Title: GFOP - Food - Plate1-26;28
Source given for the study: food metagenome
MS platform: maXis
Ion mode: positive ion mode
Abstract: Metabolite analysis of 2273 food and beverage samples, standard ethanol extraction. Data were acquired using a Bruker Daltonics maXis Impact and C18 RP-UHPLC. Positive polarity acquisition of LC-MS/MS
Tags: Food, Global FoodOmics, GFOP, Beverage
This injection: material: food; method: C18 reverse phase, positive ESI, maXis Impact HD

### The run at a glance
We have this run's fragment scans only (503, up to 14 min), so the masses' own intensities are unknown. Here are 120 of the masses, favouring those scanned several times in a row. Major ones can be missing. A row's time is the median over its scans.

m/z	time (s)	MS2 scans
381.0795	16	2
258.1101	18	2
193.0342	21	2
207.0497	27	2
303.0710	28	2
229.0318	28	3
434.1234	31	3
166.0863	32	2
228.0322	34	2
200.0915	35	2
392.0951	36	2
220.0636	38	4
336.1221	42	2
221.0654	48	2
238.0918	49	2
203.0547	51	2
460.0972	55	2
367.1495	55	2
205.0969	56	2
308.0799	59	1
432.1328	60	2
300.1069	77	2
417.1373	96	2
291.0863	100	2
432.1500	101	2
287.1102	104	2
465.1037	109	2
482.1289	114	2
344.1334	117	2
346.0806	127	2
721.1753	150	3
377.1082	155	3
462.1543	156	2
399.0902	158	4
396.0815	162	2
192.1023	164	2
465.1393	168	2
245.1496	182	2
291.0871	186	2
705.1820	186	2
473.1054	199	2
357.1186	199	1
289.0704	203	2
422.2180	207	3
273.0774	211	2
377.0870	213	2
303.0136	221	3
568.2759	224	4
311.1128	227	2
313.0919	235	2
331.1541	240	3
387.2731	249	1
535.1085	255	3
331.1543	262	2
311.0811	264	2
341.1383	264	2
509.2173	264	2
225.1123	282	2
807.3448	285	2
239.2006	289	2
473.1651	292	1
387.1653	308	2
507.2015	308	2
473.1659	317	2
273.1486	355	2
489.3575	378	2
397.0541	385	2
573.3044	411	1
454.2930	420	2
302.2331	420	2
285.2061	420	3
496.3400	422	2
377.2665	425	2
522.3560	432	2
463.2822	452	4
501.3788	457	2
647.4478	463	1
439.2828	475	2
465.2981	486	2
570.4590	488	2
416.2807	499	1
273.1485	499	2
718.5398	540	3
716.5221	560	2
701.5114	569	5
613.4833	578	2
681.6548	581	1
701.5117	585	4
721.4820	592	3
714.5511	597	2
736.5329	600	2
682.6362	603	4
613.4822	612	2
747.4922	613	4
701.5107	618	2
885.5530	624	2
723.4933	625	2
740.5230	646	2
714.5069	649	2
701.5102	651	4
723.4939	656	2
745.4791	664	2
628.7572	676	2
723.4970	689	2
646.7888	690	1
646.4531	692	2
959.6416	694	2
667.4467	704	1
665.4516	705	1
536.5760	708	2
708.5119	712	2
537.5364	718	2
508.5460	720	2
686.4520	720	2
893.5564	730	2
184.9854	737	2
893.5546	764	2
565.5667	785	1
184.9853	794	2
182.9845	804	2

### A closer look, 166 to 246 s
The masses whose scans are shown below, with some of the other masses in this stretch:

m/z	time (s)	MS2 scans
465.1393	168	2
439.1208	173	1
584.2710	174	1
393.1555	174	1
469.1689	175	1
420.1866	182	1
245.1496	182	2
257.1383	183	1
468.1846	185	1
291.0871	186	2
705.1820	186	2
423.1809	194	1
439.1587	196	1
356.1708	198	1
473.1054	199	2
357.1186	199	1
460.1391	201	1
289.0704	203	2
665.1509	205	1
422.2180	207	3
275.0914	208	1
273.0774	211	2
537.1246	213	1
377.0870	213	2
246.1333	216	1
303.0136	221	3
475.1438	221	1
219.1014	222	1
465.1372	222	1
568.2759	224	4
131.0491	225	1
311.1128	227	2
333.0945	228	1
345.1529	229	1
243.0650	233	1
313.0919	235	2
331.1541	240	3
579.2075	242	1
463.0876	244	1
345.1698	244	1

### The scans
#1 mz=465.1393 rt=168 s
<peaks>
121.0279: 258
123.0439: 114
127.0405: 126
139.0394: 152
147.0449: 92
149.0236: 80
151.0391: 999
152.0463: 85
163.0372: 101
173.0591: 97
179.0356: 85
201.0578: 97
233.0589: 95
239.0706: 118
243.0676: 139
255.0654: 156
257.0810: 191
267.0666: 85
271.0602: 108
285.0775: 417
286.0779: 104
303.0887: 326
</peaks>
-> Ion C22H25O11+, likely [M+H]+ of C22H24O11; structure open. Confidence 0.87.
Peak assignments:
  m/z 121.0279 C7H5O2+
  m/z 123.0439 C7H7O2+
  m/z 139.0394 C7H7O3+
  m/z 147.0449 C9H7O2+
  m/z 149.0236 C8H5O3+
  m/z 151.0391 C8H7O3+
  m/z 173.0591 C11H9O2+
  m/z 233.0589 C16H9O2+
  m/z 239.0706 C15H11O3+
  m/z 255.0654 C15H11O4+
  m/z 257.0810 C15H13O4+
  m/z 271.0602 C15H11O5+

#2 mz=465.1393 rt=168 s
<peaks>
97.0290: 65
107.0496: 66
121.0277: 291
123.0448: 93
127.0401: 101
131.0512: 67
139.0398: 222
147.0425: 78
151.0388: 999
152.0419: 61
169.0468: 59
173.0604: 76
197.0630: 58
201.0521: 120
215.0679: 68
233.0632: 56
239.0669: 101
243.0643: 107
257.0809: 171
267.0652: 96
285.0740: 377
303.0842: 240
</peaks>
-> Fragments with one fitting formula: 107.0496 C7H7O+, 97.0290 C5H5O2+.

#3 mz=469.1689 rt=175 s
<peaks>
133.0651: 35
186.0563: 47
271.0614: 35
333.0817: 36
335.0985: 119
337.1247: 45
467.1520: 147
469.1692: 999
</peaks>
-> Best ion formula, uncertain: C20H30NaO11+. Another ion of the same compound would help confirm this. Confidence 0.54.
Peak assignments:
  m/z 133.0651 C9H9O+
  m/z 333.0817 C13H17O10+
  m/z 335.0985 C13H19O10+
  m/z 337.1247 C15H22NaO7+
  m/z 469.1692 C20H30NaO11+ (precursor)

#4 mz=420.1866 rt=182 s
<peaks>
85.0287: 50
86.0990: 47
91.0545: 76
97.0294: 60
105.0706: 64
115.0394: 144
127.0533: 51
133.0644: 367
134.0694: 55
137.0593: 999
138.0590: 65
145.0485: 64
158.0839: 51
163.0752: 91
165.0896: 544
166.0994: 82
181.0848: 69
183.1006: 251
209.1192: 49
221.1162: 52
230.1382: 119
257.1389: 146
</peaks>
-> Ion C18H30NO10+, likely [M+NH4]+ of C18H26O10; structure open. Confidence 0.77.
Peak assignments:
  m/z 85.0287 C4H5O2+
  m/z 91.0545 C7H7+
  m/z 105.0706 C8H9+
  m/z 115.0394 C5H7O3+
  m/z 127.0533 C10H7+
  m/z 133.0644 C9H9O+
  m/z 137.0593 C8H9O2+
  m/z 145.0485 C6H9O4+
  m/z 163.0752 C10H11O2+
  m/z 181.0848 C10H13O3+
  m/z 183.1006 C10H15O3+
  m/z 221.1162 C13H17O3+
  m/z 230.1382 C11H20NO4+
  m/z 257.1389 C13H21O5+

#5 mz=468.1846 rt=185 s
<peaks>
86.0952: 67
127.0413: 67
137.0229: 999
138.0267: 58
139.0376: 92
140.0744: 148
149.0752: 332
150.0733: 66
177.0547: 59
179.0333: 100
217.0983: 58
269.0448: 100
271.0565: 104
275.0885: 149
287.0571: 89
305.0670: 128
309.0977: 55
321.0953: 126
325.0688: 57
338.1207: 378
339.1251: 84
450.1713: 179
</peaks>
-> No confident match or formula.

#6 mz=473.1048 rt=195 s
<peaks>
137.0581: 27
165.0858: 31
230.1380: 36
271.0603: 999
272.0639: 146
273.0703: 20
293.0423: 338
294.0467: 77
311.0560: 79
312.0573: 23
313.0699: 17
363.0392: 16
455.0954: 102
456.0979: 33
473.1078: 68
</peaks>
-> Ion C21H22NaO11+, likely [M+Na]+ of C21H22O11; structure open. Confidence 0.80.
Peak assignments:
  m/z 271.0603 C15H11O5+
  m/z 293.0423 C15H10NaO5+
  m/z 311.0560 C17H11O6+
  m/z 455.0954 C21H20NaO10+ loss of H2O
  m/z 473.1078 C21H22NaO11+ (precursor)

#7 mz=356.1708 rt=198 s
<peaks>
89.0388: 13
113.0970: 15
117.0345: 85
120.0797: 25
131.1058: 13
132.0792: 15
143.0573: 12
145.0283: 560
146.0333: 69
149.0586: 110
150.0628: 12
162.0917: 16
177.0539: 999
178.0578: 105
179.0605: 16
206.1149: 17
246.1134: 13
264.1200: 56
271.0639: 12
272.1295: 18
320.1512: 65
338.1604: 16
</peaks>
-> Composition C17H26NO7+; not identified further. This scan alone may not settle the call. Confidence 0.97.
Peak assignments:
  m/z 145.0283 C9H5O2+
  m/z 149.0586 C9H9O2+
  m/z 177.0539 C10H9O3+

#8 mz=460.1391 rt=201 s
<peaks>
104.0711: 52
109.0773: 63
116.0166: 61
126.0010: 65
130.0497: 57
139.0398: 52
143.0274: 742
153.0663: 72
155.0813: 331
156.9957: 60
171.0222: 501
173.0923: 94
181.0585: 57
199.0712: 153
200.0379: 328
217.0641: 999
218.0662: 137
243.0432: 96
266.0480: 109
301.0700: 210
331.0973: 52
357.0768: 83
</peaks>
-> Fragments with one fitting formula: 173.0923 C7H13N2O3+, 155.0813 C7H11N2O2+, 130.0497 C5H8NO3+, 104.0711 C4H10NO2+. Candidate ion formulas, none certain: C18H26N3O9S+, score 0.38.

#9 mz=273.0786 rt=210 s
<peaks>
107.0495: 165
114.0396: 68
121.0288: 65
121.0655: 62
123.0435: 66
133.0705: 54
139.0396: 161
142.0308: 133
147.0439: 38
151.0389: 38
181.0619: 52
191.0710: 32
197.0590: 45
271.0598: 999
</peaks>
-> Fragments with one fitting formula: 139.0396 C7H7O3+, 121.0655 C8H9O+, 107.0495 C7H7O+.

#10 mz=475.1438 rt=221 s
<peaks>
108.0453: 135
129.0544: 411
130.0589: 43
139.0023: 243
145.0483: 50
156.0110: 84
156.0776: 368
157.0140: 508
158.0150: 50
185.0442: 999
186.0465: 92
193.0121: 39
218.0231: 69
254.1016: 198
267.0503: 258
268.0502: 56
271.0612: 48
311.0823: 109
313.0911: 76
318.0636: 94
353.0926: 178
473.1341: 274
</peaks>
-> Ion C20H27O13+, likely [M+H]+ of C20H26O13; structure open. This scan alone may not settle the call. Confidence 0.80.
Ranked candidates for C20H26O13 [M+H]+:
  COc1cc(C=CC(=O)OCC(O)COC2OC(C(=O)O)C(O)C(O)C2O)cc(OC)c1O (in silico): 0.13
  other: 0.87
Peak assignments:
  m/z 129.0544 C6H9O3+
  m/z 157.0140 C6H5O5+
  m/z 185.0442 C8H9O5+
  m/z 267.0503 C12H11O7+
  m/z 313.0911 C14H17O8+

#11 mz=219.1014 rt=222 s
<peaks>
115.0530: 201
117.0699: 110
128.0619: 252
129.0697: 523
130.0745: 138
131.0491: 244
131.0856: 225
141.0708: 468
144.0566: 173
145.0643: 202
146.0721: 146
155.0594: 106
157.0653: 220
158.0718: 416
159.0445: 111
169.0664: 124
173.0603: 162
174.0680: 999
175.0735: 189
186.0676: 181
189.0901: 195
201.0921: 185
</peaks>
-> Composition C13H15O3+; not identified further. Confidence 1.00.
Peak assignments:
  m/z 117.0699 C9H9+
  m/z 128.0619 C10H8+•
  m/z 129.0697 C10H9+ loss of C3H6O3
  m/z 131.0491 C9H7O+ loss of C4H8O2
  m/z 131.0856 C10H11+ loss of C3H4O3
  m/z 144.0566 C10H8O+•
  m/z 145.0643 C10H9O+ loss of C3H6O2
  m/z 146.0721 C10H10O+•
  m/z 157.0653 C11H9O+ loss of C2H6O2
  m/z 158.0718 C11H10O+•
  m/z 159.0445 C10H7O2+ loss of C3H8O
  m/z 173.0603 C11H9O2+ loss of C2H6O
  m/z 174.0680 C11H10O2+•
  m/z 186.0676 C12H10O2+•
  m/z 189.0901 C12H13O2+ loss of CH2O

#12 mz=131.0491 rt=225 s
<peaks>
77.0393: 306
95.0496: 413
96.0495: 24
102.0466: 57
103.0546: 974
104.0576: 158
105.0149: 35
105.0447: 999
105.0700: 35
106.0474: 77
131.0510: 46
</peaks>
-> Composition C9H7O+; not identified further.

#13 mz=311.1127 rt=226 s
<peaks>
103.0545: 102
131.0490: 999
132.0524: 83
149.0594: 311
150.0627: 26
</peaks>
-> Ion C15H19O7+, likely [M+H]+ of C15H18O7; structure open. Confidence 0.98.
Ranked candidates for C15H18O7 [M+H]+:
  1-O-trans-cinnamoyl-beta-D-glucopyranose, O=C(C=Cc1ccccc1)OC1OC(CO)C(O)C(O)C1O: 0.27
  t-Cinnamoyl glucose, O=C(C=Cc1ccccc1)OCC1OC(O)C(O)C(O)C1O: 0.05
  other: 0.68
Peak assignments:
  m/z 103.0545 C8H7+
  m/z 131.0490 C9H7O+
  m/z 149.0594 C9H9O2+

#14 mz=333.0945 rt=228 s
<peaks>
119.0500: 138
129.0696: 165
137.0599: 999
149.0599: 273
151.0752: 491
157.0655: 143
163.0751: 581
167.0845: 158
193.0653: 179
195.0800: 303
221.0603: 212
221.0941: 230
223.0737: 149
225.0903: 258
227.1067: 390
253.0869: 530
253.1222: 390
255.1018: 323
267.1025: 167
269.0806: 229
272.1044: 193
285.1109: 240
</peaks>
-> Comes out with scan 13, and together they fit one molecule, C15H18O7, as [M+H]+ there and [M+Na]+ here. So this ion is probably C15H18NaO7+.
Peak assignments:
  m/z 119.0500 C8H7O+
  m/z 129.0696 C10H9+
  m/z 137.0599 C8H9O2+
  m/z 149.0599 C9H9O2+
  m/z 151.0752 C9H11O2+
  m/z 157.0655 C11H9O+
  m/z 163.0751 C10H11O2+
  m/z 167.0845 C13H11+
  m/z 193.0653 C14H9O+
  m/z 195.0800 C14H11O+
  m/z 221.0941 C14H14NaO+
  m/z 223.0737 C13H12NaO2+

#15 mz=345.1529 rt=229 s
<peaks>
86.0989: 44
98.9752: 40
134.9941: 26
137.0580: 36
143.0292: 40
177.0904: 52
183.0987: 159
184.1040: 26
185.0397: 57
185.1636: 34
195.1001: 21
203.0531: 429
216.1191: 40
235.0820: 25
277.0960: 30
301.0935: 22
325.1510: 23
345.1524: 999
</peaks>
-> Best ion formula, uncertain: C16H25O8+. This scan alone may not settle the call.

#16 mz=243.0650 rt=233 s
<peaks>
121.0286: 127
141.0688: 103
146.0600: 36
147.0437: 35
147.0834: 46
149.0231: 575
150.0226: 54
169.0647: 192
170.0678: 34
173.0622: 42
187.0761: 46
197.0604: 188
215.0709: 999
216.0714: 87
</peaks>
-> Level 3: related to the [M]+ ion of Pelargonidin, Oc1ccc(-c2[o+]c3cc(O)cc(O)c3cc2O)cc1, with -CO (-27.9949 Da). Ion formula C14H11O4+. The link is tentative.
Peak assignments:
  m/z 121.0286 C7H5O2+
  m/z 141.0688 C11H9+
  m/z 149.0231 C8H5O3+ loss of C6H6O
  m/z 169.0647 C12H9O+ loss of C2H2O3
  m/z 187.0761 C12H11O2+ loss of C2O2
  m/z 197.0604 C13H9O2+ loss of CH2O2
  m/z 215.0709 C13H11O3+ loss of CO

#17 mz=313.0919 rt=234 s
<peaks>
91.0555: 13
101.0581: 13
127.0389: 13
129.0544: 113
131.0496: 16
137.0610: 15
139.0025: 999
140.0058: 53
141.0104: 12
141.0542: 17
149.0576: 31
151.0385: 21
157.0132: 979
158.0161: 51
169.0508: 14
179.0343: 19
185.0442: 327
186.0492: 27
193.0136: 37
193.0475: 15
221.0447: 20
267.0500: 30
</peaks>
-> Best ion formula, uncertain: C14H17O8+. Confidence 0.67.
Peak assignments:
  m/z 129.0544 C6H9O3+
  m/z 157.0132 C6H5O5+
  m/z 185.0442 C8H9O5+

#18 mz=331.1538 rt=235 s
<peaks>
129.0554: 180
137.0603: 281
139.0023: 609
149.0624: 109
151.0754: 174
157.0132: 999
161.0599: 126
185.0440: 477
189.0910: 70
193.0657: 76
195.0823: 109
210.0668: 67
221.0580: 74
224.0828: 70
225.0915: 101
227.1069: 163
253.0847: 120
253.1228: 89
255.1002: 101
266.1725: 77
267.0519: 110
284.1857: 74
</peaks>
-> Ion C19H23O5+, likely [M+H]+ of C19H22O5; structure open. Confidence 0.83.
Peak assignments:
  m/z 129.0554 C6H9O3+
  m/z 137.0603 C8H9O2+
  m/z 151.0754 C9H11O2+
  m/z 157.0132 C6H5O5+
  m/z 161.0599 C10H9O2+
  m/z 185.0440 C8H9O5+
  m/z 189.0910 C12H13O2+
  m/z 225.0915 C15H13O2+
  m/z 227.1069 C15H15O2+
  m/z 253.0847 C16H13O3+
  m/z 253.1228 C17H17O2+ loss of C2H6O3
  m/z 255.1002 C16H15O3+ loss of C3H8O2

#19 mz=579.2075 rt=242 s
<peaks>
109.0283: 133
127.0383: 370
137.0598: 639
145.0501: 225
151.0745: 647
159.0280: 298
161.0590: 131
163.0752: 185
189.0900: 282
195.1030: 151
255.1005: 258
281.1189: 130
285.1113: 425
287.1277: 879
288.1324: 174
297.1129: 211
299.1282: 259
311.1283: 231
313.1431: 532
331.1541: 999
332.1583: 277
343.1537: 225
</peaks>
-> Best ion formula, uncertain: C28H35O13+. Confidence 0.79.
Peak assignments:
  m/z 109.0283 C6H5O2+
  m/z 127.0383 C6H7O3+
  m/z 137.0598 C8H9O2+
  m/z 145.0501 C6H9O4+
  m/z 151.0745 C9H11O2+
  m/z 159.0280 C6H7O5+
  m/z 161.0590 C10H9O2+
  m/z 163.0752 C10H11O2+
  m/z 189.0900 C12H13O2+
  m/z 255.1005 C16H15O3+
  m/z 285.1113 C17H17O4+
  m/z 287.1277 C17H19O4+
  m/z 297.1129 C18H17O4+
  m/z 299.1282 C18H19O4+
  m/z 311.1283 C19H19O4+
  m/z 313.1431 C19H21O4+
  m/z 331.1541 C19H23O5+
  m/z 343.1537 C20H23O5+

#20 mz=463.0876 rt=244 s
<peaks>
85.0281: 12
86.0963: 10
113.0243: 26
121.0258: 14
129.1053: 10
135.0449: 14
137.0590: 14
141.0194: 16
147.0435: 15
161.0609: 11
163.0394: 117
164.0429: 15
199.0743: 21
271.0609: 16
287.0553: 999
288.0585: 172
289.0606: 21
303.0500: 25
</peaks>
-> Composition C21H19O12+; not identified further. Confidence 0.99. Class: Flavonoids.
Ranked candidates:
  O=C(O)C1OC(Oc2cc3c(O)cc(O)cc3[o+]c2-c2ccc(O)c(O)c2)C(O)C(O)C1O as [M]+: 0.10
  O=C(O)C1OC(Oc2cc(O)c3cc(O)c(-c4ccc(O)c(O)c4)[o+]c3c2)C(O)C(O)C1O as [M]+: 0.05
  Luteolin 7-glucuronide, O=C(O)C1OC(Oc2cc(O)c3c(=O)cc(-c4ccc(O)c(O)c4)oc3c2)C(O)C(O)C1O as [M+H]+: 0.04
  other: 0.81
Peak assignments:
  m/z 163.0394 C9H7O3+
  m/z 287.0553 C15H11O6+

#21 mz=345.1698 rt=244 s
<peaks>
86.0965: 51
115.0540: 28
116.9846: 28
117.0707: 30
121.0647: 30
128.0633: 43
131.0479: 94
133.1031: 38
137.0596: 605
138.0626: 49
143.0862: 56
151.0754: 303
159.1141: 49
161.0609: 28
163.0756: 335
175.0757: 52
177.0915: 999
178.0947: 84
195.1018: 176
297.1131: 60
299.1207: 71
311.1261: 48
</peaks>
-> Ion C20H25O5+, likely [M+H]+ of C20H24O5; structure open. Confidence 0.92.
Peak assignments:
  m/z 137.0596 C8H9O2+
  m/z 143.0862 C11H11+
  m/z 151.0754 C9H11O2+
  m/z 163.0756 C10H11O2+
  m/z 175.0757 C11H11O2+
  m/z 177.0915 C11H13O2+
  m/z 195.1018 C11H15O3+
  m/z 297.1131 C18H17O4+
  m/z 311.1261 C19H19O4+

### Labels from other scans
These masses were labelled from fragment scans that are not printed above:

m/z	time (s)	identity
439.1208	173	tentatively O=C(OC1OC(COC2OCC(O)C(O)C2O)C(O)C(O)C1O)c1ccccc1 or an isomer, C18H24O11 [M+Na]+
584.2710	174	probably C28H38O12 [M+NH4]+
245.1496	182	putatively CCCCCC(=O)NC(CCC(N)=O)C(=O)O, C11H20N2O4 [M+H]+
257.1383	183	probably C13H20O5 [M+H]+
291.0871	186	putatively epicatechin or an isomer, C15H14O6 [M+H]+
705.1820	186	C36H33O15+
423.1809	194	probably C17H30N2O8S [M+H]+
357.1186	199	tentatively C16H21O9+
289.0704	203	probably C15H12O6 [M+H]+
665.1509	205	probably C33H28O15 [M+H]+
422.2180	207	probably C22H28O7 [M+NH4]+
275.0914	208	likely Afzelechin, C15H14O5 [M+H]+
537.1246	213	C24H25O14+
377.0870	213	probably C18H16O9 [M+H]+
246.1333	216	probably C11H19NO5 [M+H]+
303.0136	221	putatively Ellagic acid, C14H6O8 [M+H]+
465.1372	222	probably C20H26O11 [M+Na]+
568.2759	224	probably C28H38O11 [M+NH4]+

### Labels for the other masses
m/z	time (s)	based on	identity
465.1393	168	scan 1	probably C22H24O11 [M+H]+
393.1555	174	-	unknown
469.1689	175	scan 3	tentatively C20H30NaO11+
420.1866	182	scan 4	probably C18H26O10 [M+NH4]+
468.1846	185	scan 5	unknown
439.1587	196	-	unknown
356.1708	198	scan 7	probably C17H26NO7+
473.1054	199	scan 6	probably C21H22O11 [M+Na]+
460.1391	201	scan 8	unknown
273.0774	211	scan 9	unknown
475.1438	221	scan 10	probably C20H26O13 [M+H]+
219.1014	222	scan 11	C13H15O3+
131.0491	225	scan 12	probably C9H7O+
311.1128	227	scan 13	probably C15H18O7 [M+H]+
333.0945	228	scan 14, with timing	probably [M+Na]+ of the molecule that gives 311.1128 (C15H18O7)
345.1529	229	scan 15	tentatively C16H25O8+
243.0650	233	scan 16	C14H11O4+
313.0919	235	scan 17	tentatively C14H17O8+
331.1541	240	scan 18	probably C19H22O5 [M+H]+
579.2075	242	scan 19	tentatively C28H35O13+
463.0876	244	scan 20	C21H19O12+
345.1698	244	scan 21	probably C20H24O5 [M+H]+

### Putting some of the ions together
- At 227 s, 2 masses probably come from one molecule, C15H18O7: 311.1128 [M+H]+ and 333.0945 [M+Na]+.